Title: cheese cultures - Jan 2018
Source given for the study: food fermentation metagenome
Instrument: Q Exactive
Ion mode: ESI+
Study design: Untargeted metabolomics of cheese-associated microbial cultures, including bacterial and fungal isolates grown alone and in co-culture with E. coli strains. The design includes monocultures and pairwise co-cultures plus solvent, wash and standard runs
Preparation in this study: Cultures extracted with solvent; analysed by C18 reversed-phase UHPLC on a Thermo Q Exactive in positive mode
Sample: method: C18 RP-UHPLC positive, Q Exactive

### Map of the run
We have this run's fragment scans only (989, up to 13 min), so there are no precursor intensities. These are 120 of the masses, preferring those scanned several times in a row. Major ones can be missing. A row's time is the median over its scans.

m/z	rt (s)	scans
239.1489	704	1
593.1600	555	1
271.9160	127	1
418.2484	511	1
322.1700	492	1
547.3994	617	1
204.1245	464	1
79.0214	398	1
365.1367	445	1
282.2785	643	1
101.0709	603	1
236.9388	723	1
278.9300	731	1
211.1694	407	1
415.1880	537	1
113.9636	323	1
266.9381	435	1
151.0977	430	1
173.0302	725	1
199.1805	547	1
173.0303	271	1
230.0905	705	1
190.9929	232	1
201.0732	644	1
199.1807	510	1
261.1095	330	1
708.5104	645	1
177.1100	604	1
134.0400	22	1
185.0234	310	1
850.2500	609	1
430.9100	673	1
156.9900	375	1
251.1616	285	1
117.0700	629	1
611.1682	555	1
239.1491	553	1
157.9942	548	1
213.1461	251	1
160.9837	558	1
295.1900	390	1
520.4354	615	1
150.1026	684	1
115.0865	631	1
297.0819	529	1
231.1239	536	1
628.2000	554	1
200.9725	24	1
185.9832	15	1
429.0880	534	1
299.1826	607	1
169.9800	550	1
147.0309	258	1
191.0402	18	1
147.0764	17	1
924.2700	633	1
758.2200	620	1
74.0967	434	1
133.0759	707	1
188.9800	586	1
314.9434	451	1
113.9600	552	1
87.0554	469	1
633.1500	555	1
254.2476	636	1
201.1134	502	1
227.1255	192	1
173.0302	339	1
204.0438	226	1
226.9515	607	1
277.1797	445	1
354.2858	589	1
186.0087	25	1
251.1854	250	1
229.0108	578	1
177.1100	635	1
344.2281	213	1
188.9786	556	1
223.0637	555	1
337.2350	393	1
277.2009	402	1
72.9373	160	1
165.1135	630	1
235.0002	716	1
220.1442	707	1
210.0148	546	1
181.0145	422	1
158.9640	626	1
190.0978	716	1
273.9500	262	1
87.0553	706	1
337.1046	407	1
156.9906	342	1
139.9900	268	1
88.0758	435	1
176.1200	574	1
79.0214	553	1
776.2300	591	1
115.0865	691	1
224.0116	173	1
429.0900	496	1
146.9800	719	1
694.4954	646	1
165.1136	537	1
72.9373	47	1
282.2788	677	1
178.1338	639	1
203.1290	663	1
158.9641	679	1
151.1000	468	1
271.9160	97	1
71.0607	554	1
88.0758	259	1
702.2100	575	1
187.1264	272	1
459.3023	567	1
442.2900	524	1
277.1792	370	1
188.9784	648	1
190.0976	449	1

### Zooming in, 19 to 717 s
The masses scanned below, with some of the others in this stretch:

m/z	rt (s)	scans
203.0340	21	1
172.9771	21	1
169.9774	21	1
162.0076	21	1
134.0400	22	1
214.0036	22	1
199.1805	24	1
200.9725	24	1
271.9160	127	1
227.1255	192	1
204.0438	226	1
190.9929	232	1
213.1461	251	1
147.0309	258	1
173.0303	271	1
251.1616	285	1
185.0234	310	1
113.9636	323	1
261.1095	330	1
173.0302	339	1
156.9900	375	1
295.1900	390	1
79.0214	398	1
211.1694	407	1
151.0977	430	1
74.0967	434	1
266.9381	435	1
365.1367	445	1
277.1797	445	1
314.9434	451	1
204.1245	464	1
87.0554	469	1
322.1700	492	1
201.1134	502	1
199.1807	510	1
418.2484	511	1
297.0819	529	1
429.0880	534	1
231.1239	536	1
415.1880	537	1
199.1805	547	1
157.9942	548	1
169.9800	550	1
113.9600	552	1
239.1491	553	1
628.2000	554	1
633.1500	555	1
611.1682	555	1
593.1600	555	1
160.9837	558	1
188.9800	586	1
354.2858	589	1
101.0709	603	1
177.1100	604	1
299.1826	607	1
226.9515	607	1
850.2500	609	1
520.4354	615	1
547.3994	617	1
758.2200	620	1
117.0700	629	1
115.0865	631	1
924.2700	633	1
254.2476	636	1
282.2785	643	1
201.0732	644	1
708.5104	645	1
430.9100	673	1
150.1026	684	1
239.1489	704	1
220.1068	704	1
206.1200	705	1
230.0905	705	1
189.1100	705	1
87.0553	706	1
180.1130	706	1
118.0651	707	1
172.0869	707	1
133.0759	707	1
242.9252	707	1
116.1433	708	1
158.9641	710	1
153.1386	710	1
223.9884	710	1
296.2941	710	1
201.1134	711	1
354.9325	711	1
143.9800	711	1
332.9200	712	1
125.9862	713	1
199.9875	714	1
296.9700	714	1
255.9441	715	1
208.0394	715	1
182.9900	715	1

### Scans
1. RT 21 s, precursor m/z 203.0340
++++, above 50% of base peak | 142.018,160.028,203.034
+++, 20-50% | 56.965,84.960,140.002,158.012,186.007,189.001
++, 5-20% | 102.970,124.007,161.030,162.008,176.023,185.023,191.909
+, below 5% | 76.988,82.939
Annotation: Probably not a sample metabolite as such: calcium adduct ion, CaC5H11N2O4+. (p = 0.81)

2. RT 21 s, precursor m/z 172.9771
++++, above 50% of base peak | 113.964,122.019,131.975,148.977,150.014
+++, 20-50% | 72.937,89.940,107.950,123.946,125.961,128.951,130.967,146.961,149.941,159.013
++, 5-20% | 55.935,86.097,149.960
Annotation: Reads as inorganic or metal-containing ion. (p = 0.80)

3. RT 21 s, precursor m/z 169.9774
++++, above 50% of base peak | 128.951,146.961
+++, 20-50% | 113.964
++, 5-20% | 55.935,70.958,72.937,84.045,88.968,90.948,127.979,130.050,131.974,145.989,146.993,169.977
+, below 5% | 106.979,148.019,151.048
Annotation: Reads as inorganic or metal-containing ion. (p = 0.80)

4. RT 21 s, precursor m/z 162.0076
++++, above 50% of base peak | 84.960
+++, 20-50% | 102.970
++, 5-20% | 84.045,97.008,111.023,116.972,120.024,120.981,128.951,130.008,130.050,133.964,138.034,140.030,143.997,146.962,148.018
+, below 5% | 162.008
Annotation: Reads as inorganic or metal-containing ion. (p = 0.80)

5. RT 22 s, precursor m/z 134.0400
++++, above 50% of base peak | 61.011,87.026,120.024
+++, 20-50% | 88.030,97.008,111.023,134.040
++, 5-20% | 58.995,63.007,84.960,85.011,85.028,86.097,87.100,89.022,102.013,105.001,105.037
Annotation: No confident match or formula.

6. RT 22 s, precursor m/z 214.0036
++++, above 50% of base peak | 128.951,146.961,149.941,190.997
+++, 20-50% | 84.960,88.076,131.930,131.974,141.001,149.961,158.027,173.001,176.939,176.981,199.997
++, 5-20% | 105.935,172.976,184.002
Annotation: Reads as inorganic or metal-containing ion. (p = 0.80)

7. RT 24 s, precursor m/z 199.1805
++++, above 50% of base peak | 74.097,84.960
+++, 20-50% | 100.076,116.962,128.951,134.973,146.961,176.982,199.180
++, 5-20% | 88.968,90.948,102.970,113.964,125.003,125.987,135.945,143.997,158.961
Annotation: Likely formula C11H22N2O ([M+H]+, ion C11H23N2O+). Much of the strong signal is not assigned to this ion.

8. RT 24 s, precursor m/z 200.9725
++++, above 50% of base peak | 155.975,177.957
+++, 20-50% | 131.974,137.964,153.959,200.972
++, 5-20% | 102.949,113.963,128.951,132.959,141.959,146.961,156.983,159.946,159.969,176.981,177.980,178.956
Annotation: Reads as inorganic or metal-containing ion. (p = 0.80)

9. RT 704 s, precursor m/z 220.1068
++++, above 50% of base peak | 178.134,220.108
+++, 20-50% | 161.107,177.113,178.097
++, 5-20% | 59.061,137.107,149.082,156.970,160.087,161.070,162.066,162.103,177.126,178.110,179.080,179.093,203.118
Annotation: Mass differences fit C2H2O to 178.097, C2H4O2 to 160.087.

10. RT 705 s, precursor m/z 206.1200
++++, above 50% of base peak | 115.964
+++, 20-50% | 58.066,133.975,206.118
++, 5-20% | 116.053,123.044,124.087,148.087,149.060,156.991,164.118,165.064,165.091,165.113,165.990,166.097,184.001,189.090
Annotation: No confident match or formula.

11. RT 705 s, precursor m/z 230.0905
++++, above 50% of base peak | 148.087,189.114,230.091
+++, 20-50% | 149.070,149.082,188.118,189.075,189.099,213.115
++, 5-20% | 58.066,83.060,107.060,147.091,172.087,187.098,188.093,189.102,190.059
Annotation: Tentative composition C10H13N3NaO2+. Another ion of the same compound would help confirm this. (p = 0.65).
Peak assignments:
- 58.066 C3H8N+
- 83.060 C4H7N2+
- 107.060 C6H7N2+
- 147.091 C9H11N2+ (CH2NNaO2 lost)
- 148.087 C8H10N3+ (C2H3NaO2 lost)
- 149.070 C8H9N2O+ (C2H4NNaO lost)
- 172.087 C10H10N3+
- 188.093 C9H13N2NaO+•
- 189.075 C9H12NNaO2+•
- 190.059 C7H9N3NaO2+ (C3H4 lost)
- 230.091 precursor

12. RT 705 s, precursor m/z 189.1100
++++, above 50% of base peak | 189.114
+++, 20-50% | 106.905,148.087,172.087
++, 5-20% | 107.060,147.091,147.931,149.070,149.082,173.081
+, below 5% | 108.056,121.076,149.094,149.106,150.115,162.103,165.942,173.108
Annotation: Unknown.

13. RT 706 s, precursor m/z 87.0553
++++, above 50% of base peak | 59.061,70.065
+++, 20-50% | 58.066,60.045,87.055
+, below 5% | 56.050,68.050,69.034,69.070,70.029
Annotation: Likely formula C3H6N2O ([M+H]+, ion C3H7N2O+).

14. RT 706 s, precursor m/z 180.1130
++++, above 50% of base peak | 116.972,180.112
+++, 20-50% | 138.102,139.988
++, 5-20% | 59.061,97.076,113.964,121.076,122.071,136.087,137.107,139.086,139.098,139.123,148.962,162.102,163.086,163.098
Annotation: Likely formula C9H13N3O ([M+H]+, ion C9H14N3O+).

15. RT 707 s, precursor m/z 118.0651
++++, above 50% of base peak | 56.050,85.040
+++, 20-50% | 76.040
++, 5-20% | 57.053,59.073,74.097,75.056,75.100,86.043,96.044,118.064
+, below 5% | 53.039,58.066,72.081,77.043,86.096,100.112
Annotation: Tentative composition C8H8N+.

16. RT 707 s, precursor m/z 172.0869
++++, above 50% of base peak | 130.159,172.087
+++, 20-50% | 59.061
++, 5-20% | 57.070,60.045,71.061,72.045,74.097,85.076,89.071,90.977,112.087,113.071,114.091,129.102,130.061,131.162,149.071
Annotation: Tentative composition C10H10N3+. Possibly formed in the source.

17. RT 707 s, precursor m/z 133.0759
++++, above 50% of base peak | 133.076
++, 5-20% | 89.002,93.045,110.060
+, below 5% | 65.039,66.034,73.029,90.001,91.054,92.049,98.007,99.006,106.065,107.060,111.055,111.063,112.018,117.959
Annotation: Tentative composition C8H9N2+. Another ion of the same compound would help confirm this.

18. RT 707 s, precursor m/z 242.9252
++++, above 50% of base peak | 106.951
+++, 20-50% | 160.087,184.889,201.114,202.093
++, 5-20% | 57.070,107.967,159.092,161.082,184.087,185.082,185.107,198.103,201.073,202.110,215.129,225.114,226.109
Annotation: Probably not a sample metabolite as such: salt cluster ion, C3HO4F3Na2K+. (p = 0.93)

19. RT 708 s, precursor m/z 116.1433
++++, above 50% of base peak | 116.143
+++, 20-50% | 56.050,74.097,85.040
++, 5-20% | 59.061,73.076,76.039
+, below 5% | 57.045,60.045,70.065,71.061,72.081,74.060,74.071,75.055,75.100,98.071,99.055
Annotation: Likely formula C7H17N ([M+H]+, ion C7H18N+).

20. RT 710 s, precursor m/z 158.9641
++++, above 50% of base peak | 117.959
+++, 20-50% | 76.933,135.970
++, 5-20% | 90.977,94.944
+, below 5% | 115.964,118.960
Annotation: Reads as salt cluster ion. (p = 0.80)

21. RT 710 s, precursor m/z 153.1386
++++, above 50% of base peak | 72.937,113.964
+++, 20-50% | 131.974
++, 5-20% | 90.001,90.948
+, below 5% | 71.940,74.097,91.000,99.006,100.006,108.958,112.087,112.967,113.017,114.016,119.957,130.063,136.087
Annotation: Tentative composition C9H17N2+. Another ion of the same compound would help confirm this. Much of the strong signal is not assigned to this ion.

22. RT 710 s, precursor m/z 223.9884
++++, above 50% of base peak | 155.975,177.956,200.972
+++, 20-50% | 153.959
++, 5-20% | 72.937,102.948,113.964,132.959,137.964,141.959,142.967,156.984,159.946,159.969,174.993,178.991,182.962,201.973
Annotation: Reads as inorganic or metal-containing ion. (p = 0.80)

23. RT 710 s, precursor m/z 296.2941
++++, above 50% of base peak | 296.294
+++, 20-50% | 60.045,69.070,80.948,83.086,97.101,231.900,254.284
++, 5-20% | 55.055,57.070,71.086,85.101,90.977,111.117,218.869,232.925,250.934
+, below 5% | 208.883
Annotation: Composition C19H38NO+; not identified further. A better scan would help confirm this. (p = 0.90).
Peak assignments:
- 55.055 C4H7+
- 57.070 C4H9+
- 60.045 C2H6NO+
- 69.070 C5H9+
- 71.086 C5H11+
- 83.086 C6H11+
- 85.101 C6H13+
- 97.101 C7H13+
- 111.117 C8H15+
- 254.284 C17H36N+ (C2H2O lost)
- 296.294 precursor

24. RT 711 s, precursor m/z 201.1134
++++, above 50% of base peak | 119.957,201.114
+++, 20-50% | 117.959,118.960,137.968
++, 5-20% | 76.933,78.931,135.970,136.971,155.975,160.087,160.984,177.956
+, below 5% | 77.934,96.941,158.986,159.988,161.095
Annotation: Reads as inorganic or metal-containing ion. (p = 0.80)

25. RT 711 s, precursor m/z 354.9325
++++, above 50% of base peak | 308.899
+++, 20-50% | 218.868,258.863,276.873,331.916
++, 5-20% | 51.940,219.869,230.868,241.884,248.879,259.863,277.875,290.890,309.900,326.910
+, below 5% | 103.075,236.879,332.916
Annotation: Reads as inorganic or metal-containing ion. (p = 0.80)

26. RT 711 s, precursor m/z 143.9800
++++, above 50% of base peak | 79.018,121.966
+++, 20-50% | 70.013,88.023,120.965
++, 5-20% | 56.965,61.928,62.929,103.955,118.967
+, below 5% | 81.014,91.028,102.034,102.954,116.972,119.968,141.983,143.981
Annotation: Reads as inorganic or metal-containing ion. (p = 0.80)

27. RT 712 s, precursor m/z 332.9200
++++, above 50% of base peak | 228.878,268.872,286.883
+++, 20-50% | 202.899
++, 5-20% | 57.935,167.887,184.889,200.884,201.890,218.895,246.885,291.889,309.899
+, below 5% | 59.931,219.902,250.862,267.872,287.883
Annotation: Reads as inorganic or metal-containing ion. (p = 0.80)

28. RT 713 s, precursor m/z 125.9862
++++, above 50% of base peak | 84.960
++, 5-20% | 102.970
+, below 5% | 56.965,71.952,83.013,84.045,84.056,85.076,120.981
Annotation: Probably not a sample metabolite as such: calcium adduct ion, CaC3H4NO2+. (p = 0.65)

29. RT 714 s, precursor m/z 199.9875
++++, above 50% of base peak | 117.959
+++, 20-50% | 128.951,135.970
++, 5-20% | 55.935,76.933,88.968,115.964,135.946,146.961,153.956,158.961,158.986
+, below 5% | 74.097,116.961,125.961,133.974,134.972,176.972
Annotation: Reads as inorganic or metal-containing ion. (p = 0.80)

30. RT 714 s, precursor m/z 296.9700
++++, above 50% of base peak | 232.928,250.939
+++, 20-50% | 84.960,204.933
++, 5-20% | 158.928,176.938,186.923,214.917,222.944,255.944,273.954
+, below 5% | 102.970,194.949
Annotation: Reads as inorganic or metal-containing ion. (p = 0.80)

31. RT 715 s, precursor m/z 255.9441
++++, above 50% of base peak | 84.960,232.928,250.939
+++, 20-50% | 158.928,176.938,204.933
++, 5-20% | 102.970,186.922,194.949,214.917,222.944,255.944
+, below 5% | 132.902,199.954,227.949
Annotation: Reads as inorganic or metal-containing ion. (p = 0.80)

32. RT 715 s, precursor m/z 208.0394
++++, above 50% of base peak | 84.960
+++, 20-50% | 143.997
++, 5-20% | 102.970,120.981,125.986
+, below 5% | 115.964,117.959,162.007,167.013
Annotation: Probably not a sample metabolite as such: calcium adduct ion, CaC7H10N3O2+. (p = 0.80)

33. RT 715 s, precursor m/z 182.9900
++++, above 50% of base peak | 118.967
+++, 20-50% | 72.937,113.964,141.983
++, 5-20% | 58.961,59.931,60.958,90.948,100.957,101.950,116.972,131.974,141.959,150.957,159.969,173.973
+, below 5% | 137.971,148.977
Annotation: Reads as inorganic or metal-containing ion. (p = 0.80)

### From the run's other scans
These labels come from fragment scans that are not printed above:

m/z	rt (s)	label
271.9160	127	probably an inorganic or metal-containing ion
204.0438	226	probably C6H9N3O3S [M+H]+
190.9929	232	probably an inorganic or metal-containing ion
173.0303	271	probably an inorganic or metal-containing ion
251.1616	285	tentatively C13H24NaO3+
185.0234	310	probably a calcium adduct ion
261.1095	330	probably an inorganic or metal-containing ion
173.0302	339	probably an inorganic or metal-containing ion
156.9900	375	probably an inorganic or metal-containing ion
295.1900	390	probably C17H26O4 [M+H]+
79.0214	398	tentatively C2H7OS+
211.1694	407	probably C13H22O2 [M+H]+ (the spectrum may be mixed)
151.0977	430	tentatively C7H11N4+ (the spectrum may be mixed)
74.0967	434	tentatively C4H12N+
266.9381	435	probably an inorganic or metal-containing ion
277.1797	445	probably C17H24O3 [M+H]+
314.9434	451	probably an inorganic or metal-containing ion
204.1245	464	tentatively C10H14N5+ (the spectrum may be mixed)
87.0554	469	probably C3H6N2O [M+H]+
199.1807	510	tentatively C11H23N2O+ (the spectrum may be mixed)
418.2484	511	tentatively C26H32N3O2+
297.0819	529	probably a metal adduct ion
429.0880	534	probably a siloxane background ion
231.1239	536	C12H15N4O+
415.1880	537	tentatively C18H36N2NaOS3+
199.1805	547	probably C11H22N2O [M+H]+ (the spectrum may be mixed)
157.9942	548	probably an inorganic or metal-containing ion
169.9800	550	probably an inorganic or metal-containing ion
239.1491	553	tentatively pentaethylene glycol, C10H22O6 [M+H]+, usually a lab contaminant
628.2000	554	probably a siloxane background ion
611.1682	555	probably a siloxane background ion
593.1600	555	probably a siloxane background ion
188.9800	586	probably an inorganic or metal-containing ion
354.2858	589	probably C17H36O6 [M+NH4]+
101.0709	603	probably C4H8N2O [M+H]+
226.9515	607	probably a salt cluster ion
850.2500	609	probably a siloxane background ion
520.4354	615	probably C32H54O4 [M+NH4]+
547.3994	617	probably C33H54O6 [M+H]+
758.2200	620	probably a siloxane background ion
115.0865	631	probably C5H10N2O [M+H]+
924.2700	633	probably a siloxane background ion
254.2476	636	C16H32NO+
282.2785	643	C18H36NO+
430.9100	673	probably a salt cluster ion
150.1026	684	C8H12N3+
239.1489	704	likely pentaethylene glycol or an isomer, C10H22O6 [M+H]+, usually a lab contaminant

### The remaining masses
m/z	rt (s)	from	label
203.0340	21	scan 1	probably a calcium adduct ion
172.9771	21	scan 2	probably an inorganic or metal-containing ion
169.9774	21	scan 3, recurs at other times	probably an inorganic or metal-containing ion (perhaps background, or a peak's tail)
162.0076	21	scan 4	probably an inorganic or metal-containing ion
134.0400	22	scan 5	unknown
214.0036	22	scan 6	probably an inorganic or metal-containing ion
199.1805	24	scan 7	probably C11H22N2O [M+H]+ (the spectrum may be mixed)
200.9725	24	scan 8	probably an inorganic or metal-containing ion
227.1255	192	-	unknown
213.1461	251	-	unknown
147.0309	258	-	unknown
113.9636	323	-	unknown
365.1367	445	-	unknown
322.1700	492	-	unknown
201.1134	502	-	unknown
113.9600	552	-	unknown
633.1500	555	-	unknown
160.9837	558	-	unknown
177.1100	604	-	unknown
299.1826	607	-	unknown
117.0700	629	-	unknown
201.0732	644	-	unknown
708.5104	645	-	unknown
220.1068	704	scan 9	unknown
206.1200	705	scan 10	unknown
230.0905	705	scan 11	tentatively C10H13N3NaO2+
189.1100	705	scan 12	unknown
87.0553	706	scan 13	probably C3H6N2O [M+H]+
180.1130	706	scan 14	probably C9H13N3O [M+H]+
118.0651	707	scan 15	tentatively C8H8N+
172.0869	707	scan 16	tentatively C10H10N3+
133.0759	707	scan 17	tentatively C8H9N2+
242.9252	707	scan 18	probably a salt cluster ion
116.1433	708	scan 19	probably C7H17N [M+H]+
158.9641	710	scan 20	probably a salt cluster ion
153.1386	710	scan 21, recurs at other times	tentatively C9H17N2+ (the spectrum may be mixed) (perhaps background, or a peak's tail)
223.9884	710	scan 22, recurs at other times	probably an inorganic or metal-containing ion (perhaps background, or a peak's tail)
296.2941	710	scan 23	probably C19H38NO+
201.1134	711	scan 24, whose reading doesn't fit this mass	unknown
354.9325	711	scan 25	probably an inorganic or metal-containing ion
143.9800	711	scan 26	probably an inorganic or metal-containing ion
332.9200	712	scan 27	probably an inorganic or metal-containing ion
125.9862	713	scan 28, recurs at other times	probably a calcium adduct ion (perhaps background, or a peak's tail)
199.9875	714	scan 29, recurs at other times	probably an inorganic or metal-containing ion (perhaps background, or a peak's tail)
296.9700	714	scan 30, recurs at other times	probably an inorganic or metal-containing ion (perhaps background, or a peak's tail)
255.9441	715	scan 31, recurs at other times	probably an inorganic or metal-containing ion (perhaps background, or a peak's tail)
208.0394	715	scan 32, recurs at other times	probably a calcium adduct ion (perhaps background, or a peak's tail)
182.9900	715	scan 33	probably an inorganic or metal-containing ion